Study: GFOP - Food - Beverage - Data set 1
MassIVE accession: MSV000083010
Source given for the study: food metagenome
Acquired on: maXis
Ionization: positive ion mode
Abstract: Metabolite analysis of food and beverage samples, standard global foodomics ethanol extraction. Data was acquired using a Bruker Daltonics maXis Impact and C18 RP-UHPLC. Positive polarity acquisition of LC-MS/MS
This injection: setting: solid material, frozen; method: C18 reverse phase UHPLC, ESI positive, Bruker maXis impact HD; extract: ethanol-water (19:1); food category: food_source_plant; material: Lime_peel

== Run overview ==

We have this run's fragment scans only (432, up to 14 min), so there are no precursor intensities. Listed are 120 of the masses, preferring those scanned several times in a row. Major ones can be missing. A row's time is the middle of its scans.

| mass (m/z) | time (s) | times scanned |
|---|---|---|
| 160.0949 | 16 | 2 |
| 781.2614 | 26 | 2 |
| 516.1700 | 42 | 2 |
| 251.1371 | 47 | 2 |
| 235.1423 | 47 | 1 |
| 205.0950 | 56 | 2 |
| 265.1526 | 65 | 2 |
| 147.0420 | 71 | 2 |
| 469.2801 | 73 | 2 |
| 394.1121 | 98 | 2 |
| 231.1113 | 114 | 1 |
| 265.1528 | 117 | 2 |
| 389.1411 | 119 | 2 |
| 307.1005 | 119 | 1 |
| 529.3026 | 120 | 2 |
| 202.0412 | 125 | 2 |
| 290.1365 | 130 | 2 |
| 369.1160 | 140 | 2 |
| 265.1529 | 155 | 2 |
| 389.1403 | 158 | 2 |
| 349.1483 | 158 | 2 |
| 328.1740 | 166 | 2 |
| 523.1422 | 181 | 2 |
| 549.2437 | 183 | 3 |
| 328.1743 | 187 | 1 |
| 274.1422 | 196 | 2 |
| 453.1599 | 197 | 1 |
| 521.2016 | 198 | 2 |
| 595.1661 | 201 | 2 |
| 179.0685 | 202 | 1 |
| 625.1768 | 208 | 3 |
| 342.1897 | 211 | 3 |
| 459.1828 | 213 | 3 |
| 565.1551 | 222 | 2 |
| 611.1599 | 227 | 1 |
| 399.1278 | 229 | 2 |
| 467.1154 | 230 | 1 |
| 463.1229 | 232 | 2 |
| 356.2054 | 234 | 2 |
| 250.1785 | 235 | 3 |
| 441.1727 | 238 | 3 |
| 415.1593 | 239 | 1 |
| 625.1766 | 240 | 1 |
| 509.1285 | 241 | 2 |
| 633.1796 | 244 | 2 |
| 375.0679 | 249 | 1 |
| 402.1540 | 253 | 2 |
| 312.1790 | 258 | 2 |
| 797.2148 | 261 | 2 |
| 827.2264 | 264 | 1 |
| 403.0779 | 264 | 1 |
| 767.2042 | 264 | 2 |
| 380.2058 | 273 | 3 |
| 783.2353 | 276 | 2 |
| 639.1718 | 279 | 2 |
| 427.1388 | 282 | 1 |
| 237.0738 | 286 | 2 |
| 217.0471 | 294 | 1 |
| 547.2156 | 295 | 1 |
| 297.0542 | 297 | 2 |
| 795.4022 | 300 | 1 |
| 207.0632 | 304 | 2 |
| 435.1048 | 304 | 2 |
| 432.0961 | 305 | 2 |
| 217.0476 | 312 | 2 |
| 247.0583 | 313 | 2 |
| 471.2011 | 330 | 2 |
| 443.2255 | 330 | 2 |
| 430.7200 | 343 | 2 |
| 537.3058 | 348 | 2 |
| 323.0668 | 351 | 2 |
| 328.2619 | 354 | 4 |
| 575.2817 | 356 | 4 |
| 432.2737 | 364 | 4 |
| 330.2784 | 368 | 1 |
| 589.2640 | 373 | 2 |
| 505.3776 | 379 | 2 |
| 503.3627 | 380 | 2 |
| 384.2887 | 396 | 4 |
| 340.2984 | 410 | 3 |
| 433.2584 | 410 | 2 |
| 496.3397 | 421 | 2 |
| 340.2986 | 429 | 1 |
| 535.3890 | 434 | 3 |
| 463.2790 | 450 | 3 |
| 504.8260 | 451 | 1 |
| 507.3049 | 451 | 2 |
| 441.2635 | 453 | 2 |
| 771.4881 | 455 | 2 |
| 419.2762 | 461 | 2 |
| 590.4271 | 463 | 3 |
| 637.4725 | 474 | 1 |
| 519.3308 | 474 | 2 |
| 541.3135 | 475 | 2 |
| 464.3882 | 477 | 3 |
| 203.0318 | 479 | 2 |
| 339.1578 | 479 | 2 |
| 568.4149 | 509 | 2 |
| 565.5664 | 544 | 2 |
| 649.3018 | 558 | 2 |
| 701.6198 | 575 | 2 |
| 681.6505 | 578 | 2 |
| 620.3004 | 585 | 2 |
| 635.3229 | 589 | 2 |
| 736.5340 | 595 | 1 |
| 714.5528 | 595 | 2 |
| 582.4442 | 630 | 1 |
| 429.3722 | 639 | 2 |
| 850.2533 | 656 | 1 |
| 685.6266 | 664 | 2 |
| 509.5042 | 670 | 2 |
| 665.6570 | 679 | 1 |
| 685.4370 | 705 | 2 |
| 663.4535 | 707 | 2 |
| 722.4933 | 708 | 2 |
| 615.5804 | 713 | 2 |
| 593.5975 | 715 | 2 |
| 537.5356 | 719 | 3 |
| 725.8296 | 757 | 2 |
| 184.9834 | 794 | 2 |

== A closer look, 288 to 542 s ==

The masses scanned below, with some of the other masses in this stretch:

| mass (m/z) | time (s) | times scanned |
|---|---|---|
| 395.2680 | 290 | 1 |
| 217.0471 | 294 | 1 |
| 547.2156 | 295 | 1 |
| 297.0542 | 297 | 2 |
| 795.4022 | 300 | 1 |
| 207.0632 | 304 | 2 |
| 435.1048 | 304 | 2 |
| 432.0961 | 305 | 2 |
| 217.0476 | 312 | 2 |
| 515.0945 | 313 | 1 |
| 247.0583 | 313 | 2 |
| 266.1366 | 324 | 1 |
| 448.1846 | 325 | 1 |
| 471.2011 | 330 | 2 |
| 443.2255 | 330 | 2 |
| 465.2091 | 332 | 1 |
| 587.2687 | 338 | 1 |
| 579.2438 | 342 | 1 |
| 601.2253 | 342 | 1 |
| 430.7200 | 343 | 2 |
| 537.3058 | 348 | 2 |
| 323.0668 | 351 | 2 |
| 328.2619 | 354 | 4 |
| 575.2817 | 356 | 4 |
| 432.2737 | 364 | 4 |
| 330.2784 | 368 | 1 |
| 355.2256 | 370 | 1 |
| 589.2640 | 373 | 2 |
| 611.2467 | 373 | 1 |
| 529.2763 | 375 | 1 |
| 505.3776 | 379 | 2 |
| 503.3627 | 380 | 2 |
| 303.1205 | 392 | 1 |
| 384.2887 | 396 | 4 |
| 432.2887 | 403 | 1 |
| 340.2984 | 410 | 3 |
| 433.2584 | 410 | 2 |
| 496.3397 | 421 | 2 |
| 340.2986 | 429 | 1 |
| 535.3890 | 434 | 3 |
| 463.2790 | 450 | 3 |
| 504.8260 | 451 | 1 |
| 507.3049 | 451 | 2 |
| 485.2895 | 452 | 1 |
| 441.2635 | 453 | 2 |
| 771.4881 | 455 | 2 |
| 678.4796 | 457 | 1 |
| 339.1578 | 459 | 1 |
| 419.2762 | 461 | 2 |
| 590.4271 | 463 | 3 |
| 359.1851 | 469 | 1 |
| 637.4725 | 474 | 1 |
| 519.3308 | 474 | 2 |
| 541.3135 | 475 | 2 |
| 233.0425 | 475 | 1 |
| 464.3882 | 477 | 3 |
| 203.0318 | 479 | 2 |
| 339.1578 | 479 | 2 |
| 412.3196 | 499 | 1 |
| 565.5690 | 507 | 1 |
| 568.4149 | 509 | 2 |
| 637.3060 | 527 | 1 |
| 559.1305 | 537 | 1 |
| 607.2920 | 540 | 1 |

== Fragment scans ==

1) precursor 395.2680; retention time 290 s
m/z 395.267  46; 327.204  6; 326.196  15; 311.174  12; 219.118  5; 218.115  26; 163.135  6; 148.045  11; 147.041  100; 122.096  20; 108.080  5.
Best ion formula, uncertain: C25H35N2O2+. A better scan would help confirm this. Confidence 0.71.
Fragment ions: 108.080 C7H10N+ | 122.096 C8H12N+ | 147.041 C9H7O2+ | 218.115 C13H16NO2+ | 311.174 C19H23N2O2+ | 327.204 C20H27N2O2+ | 395.267 C25H35N2O2+ precursor

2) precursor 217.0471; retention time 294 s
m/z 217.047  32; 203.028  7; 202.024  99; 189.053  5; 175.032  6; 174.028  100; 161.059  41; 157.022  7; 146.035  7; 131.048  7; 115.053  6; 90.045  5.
Likely Bergapten, COc1c2ccoc2cc2oc(=O)ccc12 or a close isomer (C12H8O4, [M+H]+). Confidence 0.73. Likely class: Coumarins and derivatives.
Fragment ions: 115.053 C9H7+ | 131.048 C9H7O+ | 161.059 C10H9O2+ | 189.053 C11H9O3+ | 217.047 C12H9O4+ precursor
Structure candidates for C12H8O4 [M+H]+, most likely first: Bergapten, COc1c2ccoc2cc2oc(=O)ccc12: 0.45 | methoxsalen, COc1c2occc2cc2ccc(=O)oc12: 0.06 | 4-methoxyfuro[2,3-f]chromen-7-one, COc1cc2oc(=O)ccc2c2occc12: 0.06 | something else: 0.43

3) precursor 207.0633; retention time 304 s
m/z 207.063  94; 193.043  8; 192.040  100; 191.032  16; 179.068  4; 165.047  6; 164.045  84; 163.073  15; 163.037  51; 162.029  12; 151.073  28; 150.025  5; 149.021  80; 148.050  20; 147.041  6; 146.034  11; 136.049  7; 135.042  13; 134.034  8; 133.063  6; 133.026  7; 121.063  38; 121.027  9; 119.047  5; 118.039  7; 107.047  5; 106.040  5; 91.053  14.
[M+H]+ of C11H10O4, probably Citropten, COc1cc(OC)c2ccc(=O)oc2c1. Confidence 0.82. Likely class: Coumarins and derivatives.
Fragment ions: 91.053 C7H7+ | 107.047 C7H7O+ | 119.047 C8H7O+ | 121.027 C7H5O2+ | 121.063 C8H9O+ | 133.026 C8H5O2+ | 133.063 C9H9O+ | 135.042 C8H7O2+ | 147.041 C9H7O2+ | 149.021 C8H5O3+ | 151.073 C9H11O2+ | 163.037 C9H7O3+ | 163.073 C10H11O2+ | 179.068 C10H11O3+ | 191.032 C10H7O4+ | 207.063 C11H11O4+ precursor
Structure candidates for C11H10O4 [M+H]+, most likely first: Citropten, COc1cc(OC)c2ccc(=O)oc2c1: 0.82 | something else: 0.18

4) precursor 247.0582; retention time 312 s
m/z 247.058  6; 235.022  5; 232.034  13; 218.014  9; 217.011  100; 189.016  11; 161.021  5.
[M+H]+ of C13H10O5: Isopimpinellin, COc1c2ccoc2c(OC)c2oc(=O)ccc12, or an isomer much like it. Confidence 0.91. Likely class: Coumarins and derivatives.
Fragment ions: 161.021 C9H5O3+ | 247.058 C13H11O5+ precursor
Structure candidates for C13H10O5 [M+H]+, most likely first: Isopimpinellin, COc1c2ccoc2c(OC)c2oc(=O)ccc12: 0.48 | 4,9-dimethoxyfuro[2,3-g]chromen-6-one, COc1c2ccc(=O)oc2c(OC)c2ccoc12: 0.03 | something else: 0.49

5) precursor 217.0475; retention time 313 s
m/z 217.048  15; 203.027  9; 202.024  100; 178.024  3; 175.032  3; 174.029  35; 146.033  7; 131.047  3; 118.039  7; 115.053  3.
Likely Bergapten, COc1c2ccoc2cc2oc(=O)ccc12 or a close isomer (C12H8O4, [M+H]+). Confidence 0.75.
Structure candidates for C12H8O4 [M+H]+, most likely first: Bergapten, COc1c2ccoc2cc2oc(=O)ccc12: 0.46 | methoxsalen, COc1c2occc2cc2ccc(=O)oc12: 0.06 | 4-methoxyfuro[2,3-f]chromen-7-one, COc1cc2oc(=O)ccc2c2occc12: 0.06 | something else: 0.42

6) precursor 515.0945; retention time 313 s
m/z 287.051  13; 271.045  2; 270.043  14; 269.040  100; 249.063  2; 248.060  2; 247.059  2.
Appears at about the same time as scan 4, and together they fit one molecule, C13H10O5, as [M+H]+ there and [2M+Na]+ here. [2M+Na]+ of C13H10O5, probably Isopimpinellin, COc1c2ccoc2c(OC)c2oc(=O)ccc12. Another ion of the same compound would help confirm this. Confidence 0.73.

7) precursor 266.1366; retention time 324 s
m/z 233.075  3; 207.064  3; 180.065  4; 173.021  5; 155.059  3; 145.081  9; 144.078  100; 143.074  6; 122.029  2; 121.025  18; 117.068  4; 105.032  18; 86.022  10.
Best ion formula, uncertain: C14H20NO4+. Confidence 0.86.
Fragment ions: 86.022 C3H4NO2+ | 105.032 C7H5O+ | 144.078 C10H10N+ | 180.065 C9H10NO3+

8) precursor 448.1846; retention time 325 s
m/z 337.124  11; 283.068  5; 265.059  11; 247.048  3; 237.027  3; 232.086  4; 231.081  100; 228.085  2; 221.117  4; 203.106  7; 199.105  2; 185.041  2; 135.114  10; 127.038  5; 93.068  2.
Best ion formula, uncertain: C25H26N3O5+. A better scan would help confirm this. Confidence 0.69.
Fragment ions: 127.038 C6H7O3+ | 135.114 C10H15+ | 203.106 C13H15O2+ | 265.059 C15H9N2O3+ | 283.068 C15H11N2O4+

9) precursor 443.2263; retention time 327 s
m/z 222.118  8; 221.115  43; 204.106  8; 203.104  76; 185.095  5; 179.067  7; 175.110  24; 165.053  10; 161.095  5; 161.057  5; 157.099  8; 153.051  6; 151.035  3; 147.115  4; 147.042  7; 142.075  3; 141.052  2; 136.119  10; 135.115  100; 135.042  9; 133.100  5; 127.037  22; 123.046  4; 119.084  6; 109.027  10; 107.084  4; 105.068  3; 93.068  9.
Best ion formula, uncertain: C22H35O9+. Confidence 0.65.
Fragment ions: 93.068 C7H9+ | 107.084 C8H11+ | 109.027 C6H5O2+ | 119.084 C9H11+ | 127.037 C6H7O3+ | 133.100 C10H13+ | 135.042 C8H7O2+ | 135.115 C10H15+ | 147.042 C9H7O2+ | 147.115 C11H15+ | 153.051 C8H9O3+ | 157.099 C12H13+ | 161.057 C10H9O2+ | 161.095 C11H13O+ | 165.053 C9H9O3+ | 175.110 C12H15O+ | 179.067 C10H11O3+ | 185.095 C13H13O+ | 203.104 C13H15O2+ | 221.115 C13H17O3+

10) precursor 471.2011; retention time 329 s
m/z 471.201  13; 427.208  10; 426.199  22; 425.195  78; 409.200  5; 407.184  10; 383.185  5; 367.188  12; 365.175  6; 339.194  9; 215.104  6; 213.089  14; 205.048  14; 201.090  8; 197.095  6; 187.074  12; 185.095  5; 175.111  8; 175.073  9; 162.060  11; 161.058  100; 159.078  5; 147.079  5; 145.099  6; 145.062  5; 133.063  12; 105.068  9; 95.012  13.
Likely Limonin, CC1(C)OC2CC(=O)OCC23C1CC(=O)C1(C)C3CCC2(C)C(c3ccoc3)OC(=O)C3OC321 or a close isomer (C26H30O8, [M+H]+). Confidence 0.87.
Fragment ions: 95.012 C5H3O2+ | 105.068 C8H9+ | 133.063 C9H9O+ | 145.062 C10H9O+ | 145.099 C11H13+ | 147.079 C10H11O+ | 159.078 C11H11O+ | 161.058 C10H9O2+ | 175.073 C11H11O2+ | 175.111 C12H15O+ | 185.095 C13H13O+ | 187.074 C12H11O2+ | 197.095 C14H13O+ | 201.090 C13H13O2+ | 205.048 C11H9O4+ | 213.089 C14H13O2+ | 215.104 C14H15O2+ | 339.194 C22H27O3+ | 367.188 C23H27O4+ | 407.184 C25H27O5+ | 409.200 C25H29O5+ | 425.195 C25H29O6+ | 427.208 C25H31O6+ | 471.201 C26H31O8+ precursor
Structure candidates for C26H30O8 [M+H]+, most likely first: Limonin, CC1(C)OC2CC(=O)OCC23C1CC(=O)C1(C)C3CCC2(C)C(c3ccoc3)OC(=O)C3OC321: 0.43 | CC1(C)OC2CCC(=O)OC23C1CC(=O)C1(C)C3CCC2(C)C(c3ccoc3)OC(=O)C3OC321: 0.05 | CC1(O)CC2CC(=O)OCC23C1CC(=O)C1(C)C3CCC2(C)C(c3ccoc3)OC(=O)C3OC321: 0.04 | something else: 0.48

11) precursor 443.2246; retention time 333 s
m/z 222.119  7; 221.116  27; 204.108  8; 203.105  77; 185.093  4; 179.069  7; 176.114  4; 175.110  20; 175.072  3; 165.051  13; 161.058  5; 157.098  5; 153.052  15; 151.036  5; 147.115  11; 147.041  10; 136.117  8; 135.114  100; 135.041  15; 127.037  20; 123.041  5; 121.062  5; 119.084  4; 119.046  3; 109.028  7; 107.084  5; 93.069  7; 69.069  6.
Best ion formula, uncertain: C22H35O9+. Confidence 0.65.
Fragment ions: 69.069 C5H9+ | 93.069 C7H9+ | 107.084 C8H11+ | 109.028 C6H5O2+ | 119.084 C9H11+ | 121.062 C8H9O+ | 123.041 C7H7O2+ | 127.037 C6H7O3+ | 135.041 C8H7O2+ | 135.114 C10H15+ | 147.041 C9H7O2+ | 147.115 C11H15+ | 151.036 C8H7O3+ | 153.052 C8H9O3+ | 157.098 C12H13+ | 161.058 C10H9O2+ | 165.051 C9H9O3+ | 175.110 C12H15O+ | 179.069 C10H11O3+ | 185.093 C13H13O+ | 203.105 C13H15O2+ | 221.116 C13H17O3+

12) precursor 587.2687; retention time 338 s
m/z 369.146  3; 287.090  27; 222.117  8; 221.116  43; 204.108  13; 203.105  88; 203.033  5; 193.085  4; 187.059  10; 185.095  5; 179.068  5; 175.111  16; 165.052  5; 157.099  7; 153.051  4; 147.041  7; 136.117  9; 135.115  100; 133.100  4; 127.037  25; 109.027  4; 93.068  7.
Best ion formula, uncertain: C28H43O13+. Confidence 0.83.
Fragment ions: 93.068 C7H9+ | 127.037 C6H7O3+ | 135.115 C10H15+ | 147.041 C9H7O2+ | 157.099 C12H13+ | 165.052 C9H9O3+ | 175.111 C12H15O+ | 179.068 C10H11O3+ | 185.095 C13H13O+ | 187.059 C8H11O5+ | 193.085 C11H13O3+ | 203.033 C11H7O4+ | 203.105 C13H15O2+ | 221.116 C13H17O3+ | 287.090 C16H15O5+

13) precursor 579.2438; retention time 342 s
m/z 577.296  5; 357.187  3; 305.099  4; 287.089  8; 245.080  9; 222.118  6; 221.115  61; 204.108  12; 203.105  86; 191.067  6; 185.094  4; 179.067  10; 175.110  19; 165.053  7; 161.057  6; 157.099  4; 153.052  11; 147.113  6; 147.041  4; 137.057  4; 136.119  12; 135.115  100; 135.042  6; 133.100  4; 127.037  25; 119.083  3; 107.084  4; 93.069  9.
Best ion formula, uncertain: C29H39O12+. A better scan would help confirm this. Confidence 0.57.
Fragment ions: 93.069 C7H9+ | 107.084 C8H11+ | 127.037 C6H7O3+ | 135.042 C8H7O2+ | 135.115 C10H15+ | 147.041 C9H7O2+ | 147.113 C11H15+ | 153.052 C8H9O3+ | 157.099 C12H13+ | 161.057 C10H9O2+ | 165.053 C9H9O3+ | 175.110 C12H15O+ | 179.067 C10H11O3+ | 185.094 C13H13O+ | 191.067 C11H11O3+ | 203.105 C13H15O2+ | 221.115 C13H17O3+ | 245.080 C14H13O4+ | 287.089 C16H15O5+ | 305.099 C16H17O6+

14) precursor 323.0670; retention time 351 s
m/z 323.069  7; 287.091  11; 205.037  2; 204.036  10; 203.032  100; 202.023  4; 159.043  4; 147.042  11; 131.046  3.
[M+H]+ of C16H15ClO5; best candidate, uncertain: CC(C)(Cl)C(O)COc1c2ccoc2cc2oc(=O)ccc12. Confidence 0.56. Likely class: Coumarins and derivatives.
Fragment ions: 147.042 C9H7O2+ | 203.032 C11H7O4+ | 287.091 C16H15O5+
Structure candidates for C16H15ClO5 [M+H]+, most likely first: CC(C)(Cl)C(O)COc1c2ccoc2cc2oc(=O)ccc12: 0.56 | CC(C)(Cl)C(O)COc1coc2cc3oc(=O)ccc3cc12 (in silico): 0.03 | something else: 0.41

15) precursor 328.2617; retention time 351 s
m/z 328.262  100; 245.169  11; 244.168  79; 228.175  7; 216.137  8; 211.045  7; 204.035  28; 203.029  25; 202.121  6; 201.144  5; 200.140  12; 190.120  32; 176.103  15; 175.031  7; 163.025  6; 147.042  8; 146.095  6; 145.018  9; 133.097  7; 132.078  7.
The ion is C22H34NO+. A better scan would help confirm this. Confidence 0.90.
Fragment ions: 132.078 C9H10N+ | 146.095 C10H12N+ | 190.120 C12H16NO+ | 200.140 C14H18N+ | 202.121 C13H16NO+ | 216.137 C14H18NO+ | 244.168 C16H22NO+ | 328.262 C22H34NO+ precursor

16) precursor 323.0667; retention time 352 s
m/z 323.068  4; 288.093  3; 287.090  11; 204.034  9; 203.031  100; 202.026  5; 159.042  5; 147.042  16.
[M+H]+ of C16H15ClO5; best candidate, uncertain: CC(C)(Cl)C(O)COc1c2ccoc2cc2oc(=O)ccc12. Confidence 0.56.
Fragment ions: 147.042 C9H7O2+ | 159.042 C10H7O2+ | 203.031 C11H7O4+ | 287.090 C16H15O5+ | 323.068 C16H16ClO5+ precursor
Structure candidates for C16H15ClO5 [M+H]+, most likely first: CC(C)(Cl)C(O)COc1c2ccoc2cc2oc(=O)ccc12: 0.56 | CC(C)(Cl)C(O)COc1coc2cc3oc(=O)ccc3cc12 (in silico): 0.03 | something else: 0.41

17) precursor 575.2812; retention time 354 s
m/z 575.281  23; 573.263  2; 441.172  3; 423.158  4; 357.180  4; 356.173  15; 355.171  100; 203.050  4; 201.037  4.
Best ion formula, uncertain: C29H44NaO10+. Confidence 0.80.

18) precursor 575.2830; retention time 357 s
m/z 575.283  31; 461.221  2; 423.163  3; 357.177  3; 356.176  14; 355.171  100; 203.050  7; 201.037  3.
Best ion formula, uncertain: C29H44NaO10+. Confidence 0.80.

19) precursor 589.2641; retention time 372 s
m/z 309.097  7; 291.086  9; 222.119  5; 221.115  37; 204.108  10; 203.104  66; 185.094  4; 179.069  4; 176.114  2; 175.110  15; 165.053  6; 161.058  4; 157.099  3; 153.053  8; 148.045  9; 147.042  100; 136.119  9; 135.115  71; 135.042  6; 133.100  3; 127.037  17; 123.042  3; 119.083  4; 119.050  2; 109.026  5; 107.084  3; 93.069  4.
Best ion formula, uncertain: C31H41O11+. Confidence 0.84.
Fragment ions: 109.026 C6H5O2+ | 127.037 C6H7O3+ | 135.042 C8H7O2+ | 135.115 C10H15+ | 147.042 C9H7O2+ | 153.053 C8H9O3+ | 165.053 C9H9O3+ | 175.110 C12H15O+ | 179.069 C10H11O3+ | 203.104 C13H15O2+ | 221.115 C13H17O3+ | 309.097 C15H17O7+

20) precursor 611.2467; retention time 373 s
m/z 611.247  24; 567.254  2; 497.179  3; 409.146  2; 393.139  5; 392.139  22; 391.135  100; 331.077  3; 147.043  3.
Best ion formula, uncertain: C31H40NaO11+. Another ion of the same compound would help confirm this. Confidence 0.81.

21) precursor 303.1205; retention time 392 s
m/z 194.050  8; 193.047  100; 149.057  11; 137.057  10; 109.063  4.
Best ion formula, uncertain: C15H20NaO5+. Confidence 0.72.
Fragment ions: 109.063 C7H9O+ | 193.047 C10H9O4+

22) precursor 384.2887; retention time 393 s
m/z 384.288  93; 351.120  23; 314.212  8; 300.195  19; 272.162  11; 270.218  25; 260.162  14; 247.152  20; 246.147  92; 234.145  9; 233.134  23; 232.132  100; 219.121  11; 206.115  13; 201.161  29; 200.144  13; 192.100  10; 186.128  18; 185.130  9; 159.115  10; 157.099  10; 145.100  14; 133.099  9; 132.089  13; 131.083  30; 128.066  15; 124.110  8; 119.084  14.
Best ion formula, uncertain: C25H38NO2+. Confidence 0.53.
Fragment ions: 119.084 C9H11+ | 124.110 C8H14N+ | 131.083 C10H11+ | 133.099 C10H13+ | 145.100 C11H13+ | 157.099 C12H13+ | 159.115 C12H15+ | 185.130 C14H17+ | 192.100 C11H14NO2+ | 201.161 C15H21+ | 206.115 C12H16NO2+ | 232.132 C14H18NO2+ | 234.145 C14H20NO2+ | 246.147 C15H20NO2+ | 260.162 C16H22NO2+ | 270.218 C19H28N+ | 272.162 C17H22NO2+ | 300.195 C19H26NO2+ | 384.288 C25H38NO2+ precursor

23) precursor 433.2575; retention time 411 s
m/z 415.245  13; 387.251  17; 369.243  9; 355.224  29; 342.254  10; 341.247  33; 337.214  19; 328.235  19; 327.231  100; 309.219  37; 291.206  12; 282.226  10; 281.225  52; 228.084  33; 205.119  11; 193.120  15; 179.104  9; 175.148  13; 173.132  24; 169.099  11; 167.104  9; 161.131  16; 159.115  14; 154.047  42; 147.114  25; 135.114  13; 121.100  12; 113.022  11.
Likely formula C25H36O6 ([M+H]+, ion C25H37O6+). Confidence 0.76.
Fragment ions: 113.022 C5H5O3+ | 121.100 C9H13+ | 135.114 C10H15+ | 147.114 C11H15+ | 159.115 C12H15+ | 161.131 C12H17+ | 167.104 C10H15O2+ | 169.099 C13H13+ | 173.132 C13H17+ | 175.148 C13H19+ | 179.104 C11H15O2+ | 193.120 C12H17O2+ | 205.119 C13H17O2+ | 281.225 C21H29+ | 291.206 C22H27+ | 309.219 C22H29O+ | 327.231 C22H31O2+ | 337.214 C23H29O2+ | 341.247 C23H33O2+ | 355.224 C23H31O3+ | 387.251 C24H35O4+ | 415.245 C25H35O5+

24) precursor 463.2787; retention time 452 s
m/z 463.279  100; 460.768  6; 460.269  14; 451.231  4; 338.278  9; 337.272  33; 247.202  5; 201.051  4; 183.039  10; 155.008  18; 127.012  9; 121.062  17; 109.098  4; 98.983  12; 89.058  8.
Tentatively CCCCCC=CCC=CCCCCCCCC(=O)OCC(O)COP(=O)(O)OCC or a related isomer (C23H43O7P, [M+H]+). Confidence 0.52. Likely class: Glycerophospholipids. A better scan would help confirm this.
Fragment ions: 89.058 C4H9O2+ | 98.983 H4O4P+ | 109.098 C8H13+ | 121.062 C8H9O+ | 127.012 C2H8O4P+ | 155.008 C3H8O5P+ | 183.039 C5H12O5P+ | 247.202 C17H27O+ | 337.272 C21H37O3+ | 463.279 C23H44O7P+ precursor
Structure candidates for C23H43O7P [M+H]+, most likely first: CCCCCC=CCC=CCCCCCCCC(=O)OCC(O)COP(=O)(O)OCC: 0.37 | CCCCCC=CCC=CCCCCCCCC(=O)OC(CO)COP(=O)(O)OCC (in silico): 0.05 | something else: 0.58

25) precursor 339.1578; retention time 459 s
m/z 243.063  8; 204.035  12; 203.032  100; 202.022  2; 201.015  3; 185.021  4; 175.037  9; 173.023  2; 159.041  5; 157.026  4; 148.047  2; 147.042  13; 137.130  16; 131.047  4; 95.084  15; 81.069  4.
Likely 8-geranyloxypsoralen, CC(C)=CCCC(C)=CCOc1c2occc2cc2ccc(=O)oc12 or a close isomer (C21H22O4, [M+H]+). Confidence 0.71. Likely class: Coumarins and derivatives.
Fragment ions: 81.069 C6H9+ | 95.084 C7H11+ | 137.130 C10H17+ | 147.042 C9H7O2+ | 159.041 C10H7O2+ | 175.037 C10H7O3+ | 203.032 C11H7O4+ | 243.063 C14H11O4+
Structure candidates for C21H22O4 [M+H]+, most likely first: 8-geranyloxypsoralen, CC(C)=CCCC(C)=CCOc1c2occc2cc2ccc(=O)oc12: 0.26 | CC1=C(COc2c3occc3cc3ccc(=O)oc23)CC(C)(C)CC1: 0.08 | something else: 0.66

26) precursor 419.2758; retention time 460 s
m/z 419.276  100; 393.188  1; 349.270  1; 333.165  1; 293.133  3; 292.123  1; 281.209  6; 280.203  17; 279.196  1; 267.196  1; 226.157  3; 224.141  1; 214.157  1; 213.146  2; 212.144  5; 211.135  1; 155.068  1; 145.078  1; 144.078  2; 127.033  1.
Tentatively nonoxynol 4, CCCCCCCCCc1ccc(OCCOCCOCCOCCO)cc1 or a related isomer (C23H40O5, [M+Na]+). Another ion of the same compound would help confirm this. Confidence 0.50.
Fragment ions: 127.033 C4H8NaO3+ | 293.133 C14H22NaO5+ | 333.165 C17H26NaO5+ | 419.276 C23H40NaO5+ precursor

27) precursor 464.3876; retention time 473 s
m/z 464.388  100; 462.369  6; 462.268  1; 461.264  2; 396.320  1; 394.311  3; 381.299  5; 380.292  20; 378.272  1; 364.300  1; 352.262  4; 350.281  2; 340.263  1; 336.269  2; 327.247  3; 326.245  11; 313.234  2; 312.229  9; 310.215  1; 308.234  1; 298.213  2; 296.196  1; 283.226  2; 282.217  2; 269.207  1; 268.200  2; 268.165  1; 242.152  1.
Likely formula C32H49NO ([M+H]+, ion C32H50NO+). Confidence 0.72.
Fragment ions: 242.152 C16H20NO+ | 268.165 C18H22NO+ | 268.200 C19H26N+ | 282.217 C20H28N+ | 296.196 C20H26NO+ | 298.213 C20H28NO+ | 308.234 C22H30N+ | 310.215 C21H28NO+ | 312.229 C21H30NO+ | 326.245 C22H32NO+ | 340.263 C23H34NO+ | 350.281 C25H36N+ | 352.262 C24H34NO+ | 364.300 C26H38N+ | 378.272 C26H36NO+ | 380.292 C26H38NO+ | 396.320 C27H42NO+ | 464.388 C32H50NO+ precursor

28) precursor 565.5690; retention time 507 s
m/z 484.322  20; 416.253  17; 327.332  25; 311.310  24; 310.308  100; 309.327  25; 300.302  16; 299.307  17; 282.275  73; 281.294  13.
Tentatively N-[2-(hexadecanoylamino)ethyl]octadecanamide, CCCCCCCCCCCCCCCCCC(=O)NCCNC(=O)CCCCCCCCCCCCCCC or a related isomer (C36H72N2O2, [M+H]+). Confidence 0.52.
Fragment ions: 281.294 C18H37N2+ | 282.275 C18H36NO+ | 310.308 C20H40NO+ | 327.332 C20H43N2O+
Structure candidates for C36H72N2O2 [M+H]+, most likely first: N-[2-(hexadecanoylamino)ethyl]octadecanamide, CCCCCCCCCCCCCCCCCC(=O)NCCNC(=O)CCCCCCCCCCCCCCC: 0.42 | something else: 0.58

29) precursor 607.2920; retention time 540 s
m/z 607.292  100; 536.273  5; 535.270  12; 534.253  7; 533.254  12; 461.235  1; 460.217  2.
Best ion formula, uncertain: C36H39N4O5+. Another ion of the same compound would help confirm this. Confidence 0.68.
Fragment ions: 461.235 C28H33N2O4+ | 533.254 C33H33N4O3+ | 534.253 C35H36NO4+

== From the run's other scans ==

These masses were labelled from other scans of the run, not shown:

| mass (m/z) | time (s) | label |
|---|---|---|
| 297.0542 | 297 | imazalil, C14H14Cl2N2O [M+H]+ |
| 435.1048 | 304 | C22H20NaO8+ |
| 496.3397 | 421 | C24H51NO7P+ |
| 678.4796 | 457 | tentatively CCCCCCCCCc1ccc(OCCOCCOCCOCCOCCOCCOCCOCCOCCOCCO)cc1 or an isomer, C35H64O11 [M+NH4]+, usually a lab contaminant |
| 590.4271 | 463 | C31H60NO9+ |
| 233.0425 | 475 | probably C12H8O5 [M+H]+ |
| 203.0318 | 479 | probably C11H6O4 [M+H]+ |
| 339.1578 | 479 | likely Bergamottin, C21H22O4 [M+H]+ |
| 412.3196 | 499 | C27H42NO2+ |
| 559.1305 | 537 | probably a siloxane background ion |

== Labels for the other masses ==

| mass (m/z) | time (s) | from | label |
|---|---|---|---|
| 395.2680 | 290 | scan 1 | tentatively C25H35N2O2+ |
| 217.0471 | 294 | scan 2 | likely Bergapten or an isomer, C12H8O4 [M+H]+ |
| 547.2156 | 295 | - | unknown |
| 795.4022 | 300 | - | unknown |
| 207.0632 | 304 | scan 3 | likely Citropten, C11H10O4 [M+H]+ |
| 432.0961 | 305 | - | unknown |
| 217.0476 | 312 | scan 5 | likely Bergapten or an isomer, C12H8O4 [M+H]+ |
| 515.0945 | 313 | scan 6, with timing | probably [2M+Na]+ of the molecule that gives 247.0583 (Isopimpinellin or an isomer) |
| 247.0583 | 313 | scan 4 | Isopimpinellin or an isomer, C13H10O5 [M+H]+ |
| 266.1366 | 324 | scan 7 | tentatively C14H20NO4+ |
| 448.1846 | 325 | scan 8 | tentatively C25H26N3O5+ |
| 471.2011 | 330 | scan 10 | likely Limonin or an isomer, C26H30O8 [M+H]+ |
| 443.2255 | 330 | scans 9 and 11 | tentatively C22H35O9+ |
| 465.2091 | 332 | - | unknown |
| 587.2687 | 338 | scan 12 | tentatively C28H43O13+ |
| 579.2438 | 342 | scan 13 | tentatively C29H39O12+ |
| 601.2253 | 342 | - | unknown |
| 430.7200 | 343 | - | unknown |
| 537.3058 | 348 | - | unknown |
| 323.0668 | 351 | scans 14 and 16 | tentatively CC(C)(Cl)C(O)COc1c2ccoc2cc2oc(=O)ccc12, C16H15ClO5 [M+H]+ |
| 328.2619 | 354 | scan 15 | probably C22H34NO+ |
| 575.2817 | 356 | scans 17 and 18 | tentatively C29H44NaO10+ |
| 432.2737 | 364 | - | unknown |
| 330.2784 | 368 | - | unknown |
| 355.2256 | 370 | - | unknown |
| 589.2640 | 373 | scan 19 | tentatively C31H41O11+ |
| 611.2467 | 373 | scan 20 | tentatively C31H40NaO11+ |
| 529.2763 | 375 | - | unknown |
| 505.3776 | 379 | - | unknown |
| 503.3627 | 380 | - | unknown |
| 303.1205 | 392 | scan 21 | tentatively C15H20NaO5+ |
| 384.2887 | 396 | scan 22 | tentatively C25H38NO2+ |
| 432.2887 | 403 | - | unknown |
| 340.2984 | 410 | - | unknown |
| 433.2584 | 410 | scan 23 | probably C25H36O6 [M+H]+ |
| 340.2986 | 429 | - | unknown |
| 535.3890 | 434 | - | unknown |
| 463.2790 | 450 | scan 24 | tentatively CCCCCC=CCC=CCCCCCCCC(=O)OCC(O)COP(=O)(O)OCC or an isomer, C23H43O7P [M+H]+, though it lies in a PEG-type series |
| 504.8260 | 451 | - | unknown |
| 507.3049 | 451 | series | probably a PEG-type polymer or detergent, one of a series 44.026 Da apart in neutral mass |
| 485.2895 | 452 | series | probably a PEG-type polymer or detergent, one of a series 44.026 Da apart in neutral mass |
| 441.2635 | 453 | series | probably a PEG-type polymer or detergent, one of a series 44.026 Da apart in neutral mass |
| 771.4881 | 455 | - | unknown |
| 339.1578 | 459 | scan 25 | likely 8-geranyloxypsoralen or an isomer, C21H22O4 [M+H]+ |
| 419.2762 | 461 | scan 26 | tentatively nonoxynol 4 or an isomer, C23H40O5 [M+Na]+, usually a lab contaminant |
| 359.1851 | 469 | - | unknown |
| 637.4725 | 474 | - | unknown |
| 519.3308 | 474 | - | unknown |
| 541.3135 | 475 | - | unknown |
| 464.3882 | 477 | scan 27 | probably C32H49NO [M+H]+ |
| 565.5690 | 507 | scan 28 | tentatively N-[2-(hexadecanoylamino)ethyl]octadecanamide or an isomer, C36H72N2O2 [M+H]+, usually a lab contaminant |
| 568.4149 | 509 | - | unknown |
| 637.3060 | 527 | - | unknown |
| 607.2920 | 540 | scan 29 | tentatively C36H39N4O5+ |

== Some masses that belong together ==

- At 313 s, 2 masses probably come from one molecule, Isopimpinellin or an isomer (C13H10O5): 247.0583 [M+H]+ and 515.0945 [2M+Na]+.